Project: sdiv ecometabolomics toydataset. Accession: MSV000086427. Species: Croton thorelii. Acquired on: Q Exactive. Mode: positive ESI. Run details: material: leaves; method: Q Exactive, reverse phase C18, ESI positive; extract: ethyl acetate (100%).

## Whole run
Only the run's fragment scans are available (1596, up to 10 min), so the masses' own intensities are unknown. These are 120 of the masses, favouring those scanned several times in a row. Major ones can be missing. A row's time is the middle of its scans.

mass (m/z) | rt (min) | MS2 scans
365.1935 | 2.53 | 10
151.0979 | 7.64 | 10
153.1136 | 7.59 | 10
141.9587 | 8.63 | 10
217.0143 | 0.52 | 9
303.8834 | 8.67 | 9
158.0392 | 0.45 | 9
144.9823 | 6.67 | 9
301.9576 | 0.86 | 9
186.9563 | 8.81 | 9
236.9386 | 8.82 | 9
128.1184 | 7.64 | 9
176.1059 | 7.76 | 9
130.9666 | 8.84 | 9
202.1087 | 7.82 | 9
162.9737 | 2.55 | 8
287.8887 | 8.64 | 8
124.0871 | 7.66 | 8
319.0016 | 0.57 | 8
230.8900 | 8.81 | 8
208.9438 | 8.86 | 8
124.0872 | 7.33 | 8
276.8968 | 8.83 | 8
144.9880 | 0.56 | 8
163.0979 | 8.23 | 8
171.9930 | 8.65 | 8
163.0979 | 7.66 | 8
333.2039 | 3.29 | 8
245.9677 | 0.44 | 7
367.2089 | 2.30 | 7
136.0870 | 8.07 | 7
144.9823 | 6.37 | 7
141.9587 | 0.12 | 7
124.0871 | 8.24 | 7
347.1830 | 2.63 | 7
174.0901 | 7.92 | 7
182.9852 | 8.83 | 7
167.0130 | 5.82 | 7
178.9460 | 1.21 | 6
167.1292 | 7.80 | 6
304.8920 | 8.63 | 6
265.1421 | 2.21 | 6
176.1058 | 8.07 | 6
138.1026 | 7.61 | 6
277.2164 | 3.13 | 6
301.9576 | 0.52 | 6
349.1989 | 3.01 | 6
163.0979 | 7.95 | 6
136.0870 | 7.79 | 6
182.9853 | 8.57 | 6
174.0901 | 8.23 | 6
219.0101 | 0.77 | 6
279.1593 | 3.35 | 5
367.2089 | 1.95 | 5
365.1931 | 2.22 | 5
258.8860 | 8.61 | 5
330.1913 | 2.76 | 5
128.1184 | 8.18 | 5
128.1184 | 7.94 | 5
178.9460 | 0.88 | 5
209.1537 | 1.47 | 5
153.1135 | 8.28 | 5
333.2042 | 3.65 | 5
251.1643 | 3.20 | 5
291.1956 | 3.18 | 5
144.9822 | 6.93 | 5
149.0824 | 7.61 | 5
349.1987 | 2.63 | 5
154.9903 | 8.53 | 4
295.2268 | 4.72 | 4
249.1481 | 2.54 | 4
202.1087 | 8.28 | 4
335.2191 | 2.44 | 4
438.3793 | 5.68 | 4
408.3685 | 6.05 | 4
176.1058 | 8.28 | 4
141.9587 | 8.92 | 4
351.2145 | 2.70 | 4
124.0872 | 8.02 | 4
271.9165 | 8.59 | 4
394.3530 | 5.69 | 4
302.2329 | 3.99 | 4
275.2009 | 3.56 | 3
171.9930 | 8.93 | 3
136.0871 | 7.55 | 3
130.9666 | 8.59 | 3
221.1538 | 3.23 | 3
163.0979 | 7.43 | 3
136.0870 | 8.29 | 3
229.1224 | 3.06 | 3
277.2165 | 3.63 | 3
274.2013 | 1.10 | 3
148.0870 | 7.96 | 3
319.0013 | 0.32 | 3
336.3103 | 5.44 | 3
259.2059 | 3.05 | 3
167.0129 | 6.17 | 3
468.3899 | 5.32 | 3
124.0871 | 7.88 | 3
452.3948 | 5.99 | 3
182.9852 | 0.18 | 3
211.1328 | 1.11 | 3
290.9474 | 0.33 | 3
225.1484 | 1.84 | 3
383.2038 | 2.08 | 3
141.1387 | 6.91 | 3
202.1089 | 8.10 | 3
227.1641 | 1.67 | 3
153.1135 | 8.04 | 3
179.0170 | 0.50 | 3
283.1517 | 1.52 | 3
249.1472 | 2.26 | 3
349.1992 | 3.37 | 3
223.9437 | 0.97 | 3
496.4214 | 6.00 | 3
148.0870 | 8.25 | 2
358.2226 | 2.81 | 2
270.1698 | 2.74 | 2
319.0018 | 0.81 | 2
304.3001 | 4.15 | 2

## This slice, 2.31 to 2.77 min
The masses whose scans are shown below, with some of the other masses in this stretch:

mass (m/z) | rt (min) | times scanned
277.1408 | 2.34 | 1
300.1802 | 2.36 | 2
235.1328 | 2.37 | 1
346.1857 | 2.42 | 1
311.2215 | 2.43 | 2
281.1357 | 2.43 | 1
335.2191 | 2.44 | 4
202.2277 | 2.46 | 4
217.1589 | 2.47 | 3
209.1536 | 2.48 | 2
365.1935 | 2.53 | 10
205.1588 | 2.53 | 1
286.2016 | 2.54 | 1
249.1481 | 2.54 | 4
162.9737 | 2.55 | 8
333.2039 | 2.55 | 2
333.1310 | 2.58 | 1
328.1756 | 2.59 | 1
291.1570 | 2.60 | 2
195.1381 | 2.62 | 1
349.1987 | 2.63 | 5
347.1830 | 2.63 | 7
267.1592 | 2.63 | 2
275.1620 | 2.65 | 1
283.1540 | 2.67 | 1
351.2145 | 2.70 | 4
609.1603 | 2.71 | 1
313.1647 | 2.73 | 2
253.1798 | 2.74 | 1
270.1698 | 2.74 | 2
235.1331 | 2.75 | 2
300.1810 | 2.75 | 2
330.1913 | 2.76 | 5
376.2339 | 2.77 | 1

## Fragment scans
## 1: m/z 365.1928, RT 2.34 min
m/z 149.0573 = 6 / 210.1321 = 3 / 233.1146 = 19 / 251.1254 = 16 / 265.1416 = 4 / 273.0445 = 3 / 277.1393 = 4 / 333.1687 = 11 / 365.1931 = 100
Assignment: C18H30NaO6+; most likely C18H30O6 as [M+Na]+. No structure assigned. A better scan would help confirm this.
Assigned peaks:
- 149.0573 = C7H10NaO2+
- 233.1146 = C12H18NaO3+
- 251.1254 = C12H20NaO4+
- 265.1416 = C13H22NaO4+
- 333.1687 = C17H26NaO5+ (loss of CH4O)
- 365.1931 = precursor

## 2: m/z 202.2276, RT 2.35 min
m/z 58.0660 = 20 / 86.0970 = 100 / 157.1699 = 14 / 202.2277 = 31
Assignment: The ion is C11H28N3+. Likely class: Organonitrogen compounds.
Assigned peaks:
- 58.0660 = C3H8N+
- 86.0970 = C5H12N+
- 157.1699 = C9H21N2+ (loss of C2H7N)
- 202.2277 = precursor
Chance of each structure for C11H27N3 [M+H]+:
- 0.51 2,6,10-Trimethyl-2,6,10-triazaundecane, CN(C)CCCN(C)CCCN(C)C
- 0.49 none of these

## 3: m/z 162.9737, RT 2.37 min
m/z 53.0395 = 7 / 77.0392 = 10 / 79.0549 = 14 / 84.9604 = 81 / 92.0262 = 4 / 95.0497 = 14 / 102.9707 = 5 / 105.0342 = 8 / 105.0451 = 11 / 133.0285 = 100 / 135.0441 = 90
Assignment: Probably not a sample metabolite as such: calcium adduct ion, CaC3H7O3S+.

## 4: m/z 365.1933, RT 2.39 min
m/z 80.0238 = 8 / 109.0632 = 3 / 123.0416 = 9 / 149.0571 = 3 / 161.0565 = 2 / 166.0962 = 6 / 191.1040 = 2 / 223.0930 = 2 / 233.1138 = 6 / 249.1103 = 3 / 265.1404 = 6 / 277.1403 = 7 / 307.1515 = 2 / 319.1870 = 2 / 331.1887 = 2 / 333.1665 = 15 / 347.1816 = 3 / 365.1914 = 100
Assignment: No annotation.

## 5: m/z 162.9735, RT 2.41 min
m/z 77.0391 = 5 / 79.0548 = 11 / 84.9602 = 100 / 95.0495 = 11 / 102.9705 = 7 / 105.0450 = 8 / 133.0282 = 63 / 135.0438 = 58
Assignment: Probably not a sample metabolite as such: calcium adduct ion, CaC3H7O3S+.

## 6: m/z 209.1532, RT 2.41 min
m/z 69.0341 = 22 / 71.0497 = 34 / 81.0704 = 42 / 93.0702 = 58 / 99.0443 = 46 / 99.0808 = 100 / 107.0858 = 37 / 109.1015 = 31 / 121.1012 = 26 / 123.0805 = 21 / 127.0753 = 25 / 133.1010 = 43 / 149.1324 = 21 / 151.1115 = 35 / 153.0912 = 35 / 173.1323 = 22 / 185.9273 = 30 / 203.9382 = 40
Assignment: C13H21O2+; most likely C13H20O2 as [M+H]+. No structure assigned.
Assigned peaks:
- 69.0341 = C4H5O+
- 71.0497 = C4H7O+
- 81.0704 = C6H9+
- 93.0702 = C7H9+
- 99.0443 = C5H7O2+
- 99.0808 = C6H11O+
- 107.0858 = C8H11+
- 109.1015 = C8H13+
- 121.1012 = C9H13+ (loss of C4H8O2)
- 123.0805 = C8H11O+ (loss of C5H10O)
- 127.0753 = C7H11O2+ (loss of C6H10)
- 133.1010 = C10H13+ (loss of C3H8O2)
- 149.1324 = C11H17+ (loss of C2H4O2)
- 151.1115 = C10H15O+ (loss of C3H6O)
- 153.0912 = C9H13O2+ (loss of C4H8)
- 173.1323 = C13H17+ (loss of 2 H2O)

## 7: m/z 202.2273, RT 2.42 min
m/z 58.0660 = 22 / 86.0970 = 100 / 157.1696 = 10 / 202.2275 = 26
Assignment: The ion is C11H28N3+. Likely class: Organonitrogen compounds.
Assigned peaks:
- 58.0660 = C3H8N+
- 86.0970 = C5H12N+
- 157.1696 = C9H21N2+ (loss of C2H7N)
- 202.2275 = precursor
Chance of each structure for C11H27N3 [M+H]+:
- 0.51 2,6,10-Trimethyl-2,6,10-triazaundecane, CN(C)CCCN(C)CCCN(C)C
- 0.49 none of these

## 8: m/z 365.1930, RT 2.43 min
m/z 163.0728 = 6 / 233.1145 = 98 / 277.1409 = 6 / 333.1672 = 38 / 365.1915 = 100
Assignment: Precursor loses CH4O to 333.1672. Formula candidates: C15H29N2O8+, score 0.12.

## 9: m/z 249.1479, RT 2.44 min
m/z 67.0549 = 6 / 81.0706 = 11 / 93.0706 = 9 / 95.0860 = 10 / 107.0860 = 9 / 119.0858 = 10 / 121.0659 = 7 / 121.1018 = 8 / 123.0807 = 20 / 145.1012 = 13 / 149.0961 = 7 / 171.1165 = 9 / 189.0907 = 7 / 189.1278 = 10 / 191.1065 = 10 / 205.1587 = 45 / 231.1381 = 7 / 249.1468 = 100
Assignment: Precursor loses H2O to 231.1381, CO2 to 205.1587, C2H4O2 to 189.1278. Formula candidates: C15H21O3+, score 0.72. Assuming C15H21O3+: assigned product ions: 231.1381 C15H19O2+, 205.1587 C14H21O+, 191.1065 C12H15O2+, 189.1278 C13H17O+, 189.0907 C12H13O2+, 171.1165 C13H15+, 149.0961 C10H13O+, 145.1012 C11H13+, 123.0807 C8H11O+, 121.1018 C9H13+, 121.0659 C8H9O+, 119.0858 C9H11+, 107.0860 C8H11+, 95.0860 C7H11+, 93.0706 C7H9+, 81.0706 C6H9+, 67.0549 C5H7+. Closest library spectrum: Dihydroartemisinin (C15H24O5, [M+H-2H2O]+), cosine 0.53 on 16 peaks; too weak to name it.

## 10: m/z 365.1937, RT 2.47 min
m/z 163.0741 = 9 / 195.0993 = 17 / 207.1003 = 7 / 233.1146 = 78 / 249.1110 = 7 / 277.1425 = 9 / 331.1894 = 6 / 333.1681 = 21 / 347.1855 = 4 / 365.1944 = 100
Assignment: C18H30NaO6+; most likely C18H30O6 as [M+Na]+. No structure assigned.
Assigned peaks:
- 163.0741 = C8H12NaO2+
- 195.0993 = C9H16NaO3+
- 207.1003 = C10H16NaO3+
- 233.1146 = C12H18NaO3+
- 249.1110 = C12H18NaO4+
- 277.1425 = C14H22NaO4+ (loss of C4H8O2)
- 333.1681 = C17H26NaO5+ (loss of CH4O)
- 365.1944 = precursor

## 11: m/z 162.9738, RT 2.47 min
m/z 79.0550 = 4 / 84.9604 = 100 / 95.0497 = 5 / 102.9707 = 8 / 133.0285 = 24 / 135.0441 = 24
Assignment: Probably not a sample metabolite as such: calcium adduct ion, CaC3H7O3S+.

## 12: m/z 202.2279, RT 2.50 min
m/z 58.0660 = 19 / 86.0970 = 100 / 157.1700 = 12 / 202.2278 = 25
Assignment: The ion is C11H28N3+. Likely class: Organonitrogen compounds.
Assigned peaks:
- 58.0660 = C3H8N+
- 86.0970 = C5H12N+
- 157.1700 = C9H21N2+ (loss of C2H7N)
- 202.2278 = precursor
Chance of each structure for C11H27N3 [M+H]+:
- 0.51 2,6,10-Trimethyl-2,6,10-triazaundecane, CN(C)CCCN(C)CCCN(C)C
- 0.49 none of these

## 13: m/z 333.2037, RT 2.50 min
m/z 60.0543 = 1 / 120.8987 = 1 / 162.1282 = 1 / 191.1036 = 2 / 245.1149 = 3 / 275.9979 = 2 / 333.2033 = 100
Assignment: The ion is C18H30NaO4+. This ion alone may not settle the call.

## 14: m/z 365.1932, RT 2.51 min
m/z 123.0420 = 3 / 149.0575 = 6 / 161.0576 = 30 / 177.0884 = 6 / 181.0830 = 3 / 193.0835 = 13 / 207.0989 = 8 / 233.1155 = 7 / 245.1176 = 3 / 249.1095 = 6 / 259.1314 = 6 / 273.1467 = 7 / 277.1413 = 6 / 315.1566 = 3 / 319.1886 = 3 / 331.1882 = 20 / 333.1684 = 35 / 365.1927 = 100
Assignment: C18H30NaO6+; most likely C18H30O6 as [M+Na]+. No structure assigned. A better scan would help confirm this.
Assigned peaks:
- 123.0420 = C5H8NaO2+
- 149.0575 = C7H10NaO2+
- 161.0576 = C8H10NaO2+
- 177.0884 = C9H14NaO2+
- 193.0835 = C9H14NaO3+
- 207.0989 = C10H16NaO3+
- 233.1155 = C12H18NaO3+
- 245.1176 = C15H17O3+
- 259.1314 = C14H20NaO3+
- 273.1467 = C15H22NaO3+ (loss of C3H8O3)
- 277.1413 = C14H22NaO4+ (loss of C4H8O2)
- 319.1886 = C17H28NaO4+ (loss of CH2O2)
- 333.1684 = C17H26NaO5+ (loss of CH4O)
- 365.1927 = precursor

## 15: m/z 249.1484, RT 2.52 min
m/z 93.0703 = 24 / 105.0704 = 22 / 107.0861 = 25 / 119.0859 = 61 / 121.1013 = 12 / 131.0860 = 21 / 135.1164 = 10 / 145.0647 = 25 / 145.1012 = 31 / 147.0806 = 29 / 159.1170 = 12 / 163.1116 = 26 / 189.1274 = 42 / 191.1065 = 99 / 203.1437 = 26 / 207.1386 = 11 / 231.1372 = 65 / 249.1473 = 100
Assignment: Precursor loses C2H2O to 207.1386, CH2O2 to 203.1437, C2H4O2 to 189.1274. Low-mass fragments fit 159.1170 C12H15+, 145.1012 C11H13+, 131.0860 C10H11+, 121.1013 C9H13+, 119.0859 C9H11+, 107.0861 C8H11+, 105.0704 C8H9+, 93.0703 C7H9+.

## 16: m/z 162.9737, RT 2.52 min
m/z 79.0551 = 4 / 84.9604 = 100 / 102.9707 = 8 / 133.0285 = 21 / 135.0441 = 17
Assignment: Probably not a sample metabolite as such: calcium adduct ion, CaC3H7O3S+.

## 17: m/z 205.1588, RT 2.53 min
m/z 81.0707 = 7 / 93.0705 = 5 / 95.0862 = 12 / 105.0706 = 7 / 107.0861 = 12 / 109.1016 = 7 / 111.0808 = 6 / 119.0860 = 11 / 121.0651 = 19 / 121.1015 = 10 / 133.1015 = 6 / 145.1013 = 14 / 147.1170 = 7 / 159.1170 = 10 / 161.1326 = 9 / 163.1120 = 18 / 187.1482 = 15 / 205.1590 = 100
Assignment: The ion is C14H21O+.
Assigned peaks:
- 81.0707 = C6H9+
- 93.0705 = C7H9+
- 95.0862 = C7H11+
- 105.0706 = C8H9+
- 107.0861 = C8H11+ (loss of C6H10O)
- 109.1016 = C8H13+ (loss of C6H8O)
- 111.0808 = C7H11O+ (loss of C7H10)
- 119.0860 = C9H11+ (loss of C5H10O)
- 121.0651 = C8H9O+ (loss of C6H12)
- 121.1015 = C9H13+ (loss of C5H8O)
- 133.1015 = C10H13+ (loss of C4H8O)
- 145.1013 = C11H13+ (loss of C3H8O)
- 147.1170 = C11H15+ (loss of C3H6O)
- 159.1170 = C12H15+ (loss of C2H6O)
- 161.1326 = C12H17+ (loss of C2H4O)
- 163.1120 = C11H15O+ (loss of C3H6)
- 187.1482 = C14H19+ (loss of H2O)
- 205.1590 = precursor

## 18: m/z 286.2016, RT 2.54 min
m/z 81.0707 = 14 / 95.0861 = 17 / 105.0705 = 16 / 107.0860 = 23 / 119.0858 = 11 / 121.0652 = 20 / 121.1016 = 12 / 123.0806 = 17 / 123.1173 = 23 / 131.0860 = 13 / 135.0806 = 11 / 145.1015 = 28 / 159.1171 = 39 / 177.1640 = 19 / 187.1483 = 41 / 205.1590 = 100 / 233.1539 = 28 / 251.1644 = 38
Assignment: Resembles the [M+NH4]+ spectrum of 3a,8-dihydroxy-3,5a,9-trimethyl-3a,4,5,5a,6,7,8,9b-octahydronaphtho[1,2-b]furan-2(3H)-one (CC1=C2C3OC(=O)C(C)C3(O)CCC2(C)CCC1O, m/z 284.1856); the precursor differs by +H2. Likely C15H24O4, observed as [M+NH4]+. The scaffold is a hypothesis.
Assigned peaks:
- 95.0861 = C7H11+
- 105.0705 = C8H9+
- 107.0860 = C8H11+
- 119.0858 = C9H11+
- 121.0652 = C8H9O+
- 121.1016 = C9H13+
- 123.0806 = C8H11O+
- 131.0860 = C10H11+
- 135.0806 = C9H11O+
- 145.1015 = C11H13+
- 159.1171 = C12H15+
- 177.1640 = C13H21+
- 187.1483 = C14H19+
- 205.1590 = C14H21O+
- 233.1539 = C15H21O2+ (loss of 2 H2O + NH3)
- 251.1644 = C15H23O3+ (loss of H2O + NH3)

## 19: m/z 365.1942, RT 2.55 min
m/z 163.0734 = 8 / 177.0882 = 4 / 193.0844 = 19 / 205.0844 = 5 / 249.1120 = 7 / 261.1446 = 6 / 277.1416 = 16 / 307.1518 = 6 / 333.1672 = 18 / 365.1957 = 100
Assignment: C18H30NaO6+; most likely C18H30O6 as [M+Na]+. No structure assigned. A better scan would help confirm this.
Assigned peaks:
- 163.0734 = C8H12NaO2+
- 177.0882 = C9H14NaO2+
- 193.0844 = C9H14NaO3+
- 205.0844 = C10H14NaO3+
- 277.1416 = C14H22NaO4+ (loss of C4H8O2)
- 307.1518 = C15H24NaO5+ (loss of C3H6O)
- 333.1672 = C17H26NaO5+ (loss of CH4O)
- 365.1957 = precursor

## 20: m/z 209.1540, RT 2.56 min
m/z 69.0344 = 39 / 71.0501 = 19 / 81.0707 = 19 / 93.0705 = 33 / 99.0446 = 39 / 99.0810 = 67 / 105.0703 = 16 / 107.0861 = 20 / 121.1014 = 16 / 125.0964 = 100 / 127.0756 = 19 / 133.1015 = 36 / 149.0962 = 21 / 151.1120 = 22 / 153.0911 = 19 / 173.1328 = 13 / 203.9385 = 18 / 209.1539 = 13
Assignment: C13H21O2+; most likely C13H20O2 as [M+H]+. No structure assigned.
Assigned peaks:
- 69.0344 = C4H5O+
- 71.0501 = C4H7O+
- 81.0707 = C6H9+
- 93.0705 = C7H9+
- 99.0446 = C5H7O2+
- 99.0810 = C6H11O+
- 105.0703 = C8H9+
- 107.0861 = C8H11+
- 121.1014 = C9H13+ (loss of C4H8O2)
- 125.0964 = C8H13O+ (loss of C5H8O)
- 127.0756 = C7H11O2+ (loss of C6H10)
- 133.1015 = C10H13+ (loss of C3H8O2)
- 149.0962 = C10H13O+ (loss of C3H8O)
- 151.1120 = C10H15O+ (loss of C3H6O)
- 153.0911 = C9H13O2+ (loss of C4H8)
- 173.1328 = C13H17+ (loss of 2 H2O)
- 209.1539 = precursor
Chance of each structure for C13H20O2 [M+H]+:
- 0.11 CC(=O)C=CC12OC1(C)CCCC2(C)C
- 0.09 3,5,5-trimethyl-4-(3-oxobutyl)cyclohex-2-en-1-one, CC(=O)CCC1C(C)=CC(=O)CC1(C)C
- 0.80 none of these

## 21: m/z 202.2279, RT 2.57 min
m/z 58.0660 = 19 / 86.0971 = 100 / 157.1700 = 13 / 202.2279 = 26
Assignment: The ion is C11H28N3+. Likely class: Organonitrogen compounds.
Assigned peaks:
- 58.0660 = C3H8N+
- 86.0971 = C5H12N+
- 157.1700 = C9H21N2+ (loss of C2H7N)
- 202.2279 = precursor
Chance of each structure for C11H27N3 [M+H]+:
- 0.51 2,6,10-Trimethyl-2,6,10-triazaundecane, CN(C)CCCN(C)CCCN(C)C
- 0.49 none of these

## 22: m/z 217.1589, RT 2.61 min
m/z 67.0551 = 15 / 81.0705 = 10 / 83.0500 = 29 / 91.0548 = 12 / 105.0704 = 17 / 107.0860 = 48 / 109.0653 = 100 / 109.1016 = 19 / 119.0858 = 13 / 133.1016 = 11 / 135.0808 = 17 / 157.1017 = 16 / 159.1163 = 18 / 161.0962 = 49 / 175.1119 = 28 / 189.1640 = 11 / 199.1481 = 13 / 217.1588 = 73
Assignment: The ion is C15H21O+.
Assigned peaks:
- 67.0551 = C5H7+
- 81.0705 = C6H9+
- 83.0500 = C5H7O+
- 91.0548 = C7H7+
- 105.0704 = C8H9+
- 107.0860 = C8H11+
- 109.0653 = C7H9O+
- 109.1016 = C8H13+
- 119.0858 = C9H11+ (loss of C6H10O)
- 133.1016 = C10H13+ (loss of C5H8O)
- 135.0808 = C9H11O+ (loss of C6H10)
- 157.1017 = C12H13+ (loss of C3H8O)
- 161.0962 = C11H13O+ (loss of C4H8)
- 175.1119 = C12H15O+ (loss of C3H6)
- 189.1640 = C14H21+ (loss of CO)
- 199.1481 = C15H19+ (loss of H2O)
- 217.1588 = precursor

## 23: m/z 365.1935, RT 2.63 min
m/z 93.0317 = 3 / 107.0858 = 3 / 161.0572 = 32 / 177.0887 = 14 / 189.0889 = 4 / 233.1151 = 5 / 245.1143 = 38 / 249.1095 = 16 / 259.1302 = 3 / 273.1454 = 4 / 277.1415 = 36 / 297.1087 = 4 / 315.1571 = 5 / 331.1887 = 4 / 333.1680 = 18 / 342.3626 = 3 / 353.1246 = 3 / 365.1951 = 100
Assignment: C18H30NaO6+; most likely C18H30O6 as [M+Na]+. No structure assigned. A better scan would help confirm this.
Assigned peaks:
- 93.0317 = C4H6NaO+
- 107.0858 = C8H11+
- 161.0572 = C8H10NaO2+
- 177.0887 = C9H14NaO2+
- 189.0889 = C10H14NaO2+
- 233.1151 = C12H18NaO3+
- 249.1095 = C12H18NaO4+
- 277.1415 = C14H22NaO4+ (loss of C4H8O2)
- 333.1680 = C17H26NaO5+ (loss of CH4O)
- 365.1951 = precursor

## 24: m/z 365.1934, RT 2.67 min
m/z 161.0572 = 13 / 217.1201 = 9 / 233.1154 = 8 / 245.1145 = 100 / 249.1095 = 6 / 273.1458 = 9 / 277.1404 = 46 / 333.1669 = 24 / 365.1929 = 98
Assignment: The ion is C18H30NaO6+. A better scan would help confirm this.

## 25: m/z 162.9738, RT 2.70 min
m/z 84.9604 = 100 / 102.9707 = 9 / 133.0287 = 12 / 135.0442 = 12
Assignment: Probably not a sample metabolite as such: calcium adduct ion, CaC3H7O3S+.

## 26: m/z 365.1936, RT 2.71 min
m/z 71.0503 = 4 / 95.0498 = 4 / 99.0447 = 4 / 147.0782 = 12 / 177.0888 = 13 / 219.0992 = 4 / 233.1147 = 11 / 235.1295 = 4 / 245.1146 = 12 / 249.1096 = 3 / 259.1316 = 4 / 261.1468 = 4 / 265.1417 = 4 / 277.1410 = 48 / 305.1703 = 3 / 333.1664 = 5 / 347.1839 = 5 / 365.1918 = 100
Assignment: Precursor loses H2O to 347.1839. Low-mass fragments fit 99.0447 C5H7O2+, 95.0498 C6H7O+. Formula candidates: C18H30NaO6+, score 0.18.

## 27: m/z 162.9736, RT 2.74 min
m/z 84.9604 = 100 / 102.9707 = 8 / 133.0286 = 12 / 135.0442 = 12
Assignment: Probably not a sample metabolite as such: calcium adduct ion, CaC3H7O3S+.

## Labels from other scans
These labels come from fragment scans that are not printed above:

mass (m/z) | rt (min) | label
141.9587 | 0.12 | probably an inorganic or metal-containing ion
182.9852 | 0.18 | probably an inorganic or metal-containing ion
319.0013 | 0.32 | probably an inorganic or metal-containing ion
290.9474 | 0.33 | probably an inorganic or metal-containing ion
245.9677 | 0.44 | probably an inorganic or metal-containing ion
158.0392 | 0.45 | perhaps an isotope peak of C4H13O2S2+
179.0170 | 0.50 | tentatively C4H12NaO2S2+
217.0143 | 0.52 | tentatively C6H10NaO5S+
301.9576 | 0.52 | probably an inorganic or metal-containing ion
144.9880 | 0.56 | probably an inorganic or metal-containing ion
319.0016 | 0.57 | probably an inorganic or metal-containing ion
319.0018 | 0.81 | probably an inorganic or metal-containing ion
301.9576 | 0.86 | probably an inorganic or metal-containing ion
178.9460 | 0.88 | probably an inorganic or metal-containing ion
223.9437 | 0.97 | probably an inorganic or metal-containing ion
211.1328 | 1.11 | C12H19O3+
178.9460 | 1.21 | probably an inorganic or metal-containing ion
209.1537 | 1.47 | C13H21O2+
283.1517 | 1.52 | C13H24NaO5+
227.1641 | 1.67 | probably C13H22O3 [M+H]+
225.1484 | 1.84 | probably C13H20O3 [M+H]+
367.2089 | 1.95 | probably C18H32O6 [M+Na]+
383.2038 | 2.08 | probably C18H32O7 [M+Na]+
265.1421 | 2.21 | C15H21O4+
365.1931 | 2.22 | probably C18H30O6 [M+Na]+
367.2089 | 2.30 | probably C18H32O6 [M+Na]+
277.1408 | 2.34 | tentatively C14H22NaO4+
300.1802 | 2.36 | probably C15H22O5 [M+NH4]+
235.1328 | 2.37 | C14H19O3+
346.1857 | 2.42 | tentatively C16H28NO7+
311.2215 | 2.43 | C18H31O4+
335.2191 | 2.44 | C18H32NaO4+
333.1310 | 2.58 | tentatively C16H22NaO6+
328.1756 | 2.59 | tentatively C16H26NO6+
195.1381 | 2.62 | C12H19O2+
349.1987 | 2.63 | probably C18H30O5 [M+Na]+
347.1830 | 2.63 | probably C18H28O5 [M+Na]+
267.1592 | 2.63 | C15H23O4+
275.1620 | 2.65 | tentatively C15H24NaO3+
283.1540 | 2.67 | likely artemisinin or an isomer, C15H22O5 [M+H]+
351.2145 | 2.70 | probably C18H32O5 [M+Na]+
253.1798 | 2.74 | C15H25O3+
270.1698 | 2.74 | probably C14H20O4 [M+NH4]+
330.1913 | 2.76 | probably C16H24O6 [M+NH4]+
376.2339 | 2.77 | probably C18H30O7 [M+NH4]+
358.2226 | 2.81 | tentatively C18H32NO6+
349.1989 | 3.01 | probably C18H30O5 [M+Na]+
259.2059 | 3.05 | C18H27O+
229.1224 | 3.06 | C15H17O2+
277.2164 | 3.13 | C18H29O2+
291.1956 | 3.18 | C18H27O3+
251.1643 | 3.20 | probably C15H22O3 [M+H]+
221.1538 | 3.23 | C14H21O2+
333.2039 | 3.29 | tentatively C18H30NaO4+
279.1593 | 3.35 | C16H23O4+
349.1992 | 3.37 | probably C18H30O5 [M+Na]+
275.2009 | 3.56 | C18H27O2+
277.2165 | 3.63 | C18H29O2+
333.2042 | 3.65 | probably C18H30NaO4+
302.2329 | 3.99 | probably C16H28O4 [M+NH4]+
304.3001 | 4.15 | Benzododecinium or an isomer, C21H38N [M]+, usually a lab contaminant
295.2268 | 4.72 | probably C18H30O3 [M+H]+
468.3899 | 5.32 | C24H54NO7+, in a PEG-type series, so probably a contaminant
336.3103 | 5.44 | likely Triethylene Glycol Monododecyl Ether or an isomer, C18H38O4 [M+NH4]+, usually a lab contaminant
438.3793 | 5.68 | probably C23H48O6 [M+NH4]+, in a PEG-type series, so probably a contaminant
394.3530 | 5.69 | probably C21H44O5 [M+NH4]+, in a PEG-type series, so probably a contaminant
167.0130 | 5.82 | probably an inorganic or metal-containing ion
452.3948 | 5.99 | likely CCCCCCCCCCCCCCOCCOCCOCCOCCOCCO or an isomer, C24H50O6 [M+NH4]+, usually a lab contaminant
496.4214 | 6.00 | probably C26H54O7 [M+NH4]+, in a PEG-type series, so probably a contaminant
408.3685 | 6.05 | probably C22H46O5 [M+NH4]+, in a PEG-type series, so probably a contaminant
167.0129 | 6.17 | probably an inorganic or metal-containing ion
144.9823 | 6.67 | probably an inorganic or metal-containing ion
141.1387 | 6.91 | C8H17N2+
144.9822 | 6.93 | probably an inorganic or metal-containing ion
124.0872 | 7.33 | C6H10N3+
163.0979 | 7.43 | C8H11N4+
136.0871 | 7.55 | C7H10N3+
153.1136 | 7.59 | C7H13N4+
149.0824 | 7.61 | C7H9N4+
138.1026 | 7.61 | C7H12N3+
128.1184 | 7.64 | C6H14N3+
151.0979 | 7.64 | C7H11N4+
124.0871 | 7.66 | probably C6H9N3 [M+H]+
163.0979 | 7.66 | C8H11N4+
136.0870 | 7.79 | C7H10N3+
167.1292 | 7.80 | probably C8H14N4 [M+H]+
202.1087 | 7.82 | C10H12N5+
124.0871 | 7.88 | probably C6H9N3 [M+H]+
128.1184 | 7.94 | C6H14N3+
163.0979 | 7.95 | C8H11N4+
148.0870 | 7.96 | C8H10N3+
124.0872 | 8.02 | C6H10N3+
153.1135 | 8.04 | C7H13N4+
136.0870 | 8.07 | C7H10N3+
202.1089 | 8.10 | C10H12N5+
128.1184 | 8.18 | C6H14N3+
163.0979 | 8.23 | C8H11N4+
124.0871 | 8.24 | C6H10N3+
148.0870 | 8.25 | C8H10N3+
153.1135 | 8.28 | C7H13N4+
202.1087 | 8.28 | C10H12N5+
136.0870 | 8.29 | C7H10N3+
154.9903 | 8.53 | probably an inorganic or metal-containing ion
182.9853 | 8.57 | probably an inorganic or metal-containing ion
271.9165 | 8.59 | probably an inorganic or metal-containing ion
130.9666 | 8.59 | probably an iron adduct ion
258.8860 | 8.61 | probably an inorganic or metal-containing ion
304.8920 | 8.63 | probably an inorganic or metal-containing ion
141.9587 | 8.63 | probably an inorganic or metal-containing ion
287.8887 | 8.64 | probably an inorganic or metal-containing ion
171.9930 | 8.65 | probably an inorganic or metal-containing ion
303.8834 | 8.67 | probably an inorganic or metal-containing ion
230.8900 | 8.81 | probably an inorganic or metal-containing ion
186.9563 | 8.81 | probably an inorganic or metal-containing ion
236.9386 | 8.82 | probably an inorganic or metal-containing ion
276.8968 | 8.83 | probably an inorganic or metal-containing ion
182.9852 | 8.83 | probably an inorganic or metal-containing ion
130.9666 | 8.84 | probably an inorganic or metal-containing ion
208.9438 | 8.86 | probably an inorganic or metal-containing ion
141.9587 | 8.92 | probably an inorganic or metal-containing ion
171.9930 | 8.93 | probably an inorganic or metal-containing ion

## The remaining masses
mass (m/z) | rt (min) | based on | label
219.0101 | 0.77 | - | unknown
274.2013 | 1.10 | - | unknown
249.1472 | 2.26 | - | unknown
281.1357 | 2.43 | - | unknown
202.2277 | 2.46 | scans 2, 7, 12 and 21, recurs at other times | C11H28N3+ (perhaps background, or a peak's tail)
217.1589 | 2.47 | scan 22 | C15H21O+
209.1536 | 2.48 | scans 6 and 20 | probably C13H20O2 [M+H]+
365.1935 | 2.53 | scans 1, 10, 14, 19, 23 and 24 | probably C18H30O6 [M+Na]+
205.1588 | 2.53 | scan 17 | C14H21O+
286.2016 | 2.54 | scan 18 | probably C15H24O4 [M+NH4]+
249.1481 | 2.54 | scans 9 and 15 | unknown
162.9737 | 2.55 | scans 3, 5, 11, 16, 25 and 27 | probably a calcium adduct ion
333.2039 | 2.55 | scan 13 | probably C18H30NaO4+
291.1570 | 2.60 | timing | probably [M+Na]+ of the molecule that gives 286.2016 (C15H24O4)
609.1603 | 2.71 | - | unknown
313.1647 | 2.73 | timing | probably [M+H]+ of the molecule that gives 330.1913 (C16H24O6)
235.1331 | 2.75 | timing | probably [M+H-H2O]+ of the molecule that gives 270.1698 (C14H20O4)
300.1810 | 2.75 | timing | probably [M+NH4]+ of the molecule that gives 283.1540 (likely artemisinin or an isomer)
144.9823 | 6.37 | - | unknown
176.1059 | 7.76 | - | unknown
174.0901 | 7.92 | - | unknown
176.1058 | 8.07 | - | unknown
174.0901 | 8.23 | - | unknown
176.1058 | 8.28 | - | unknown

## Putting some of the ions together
- At 2.54 min, 2 masses probably come from one molecule, C15H24O4: 286.2016 [M+NH4]+ and 291.1570 [M+Na]+.
- At 2.67 min, 2 masses probably come from one molecule, likely artemisinin or an isomer (C15H22O5): 283.1540 [M+H]+ and 300.1810 [M+NH4]+.
- At 2.74 min, 2 masses probably come from one molecule, C14H20O4: 270.1698 [M+NH4]+ and 235.1331 [M+H-H2O]+.
- At 2.76 min, 2 masses probably come from one molecule, C16H24O6: 330.1913 [M+NH4]+ and 313.1647 [M+H]+.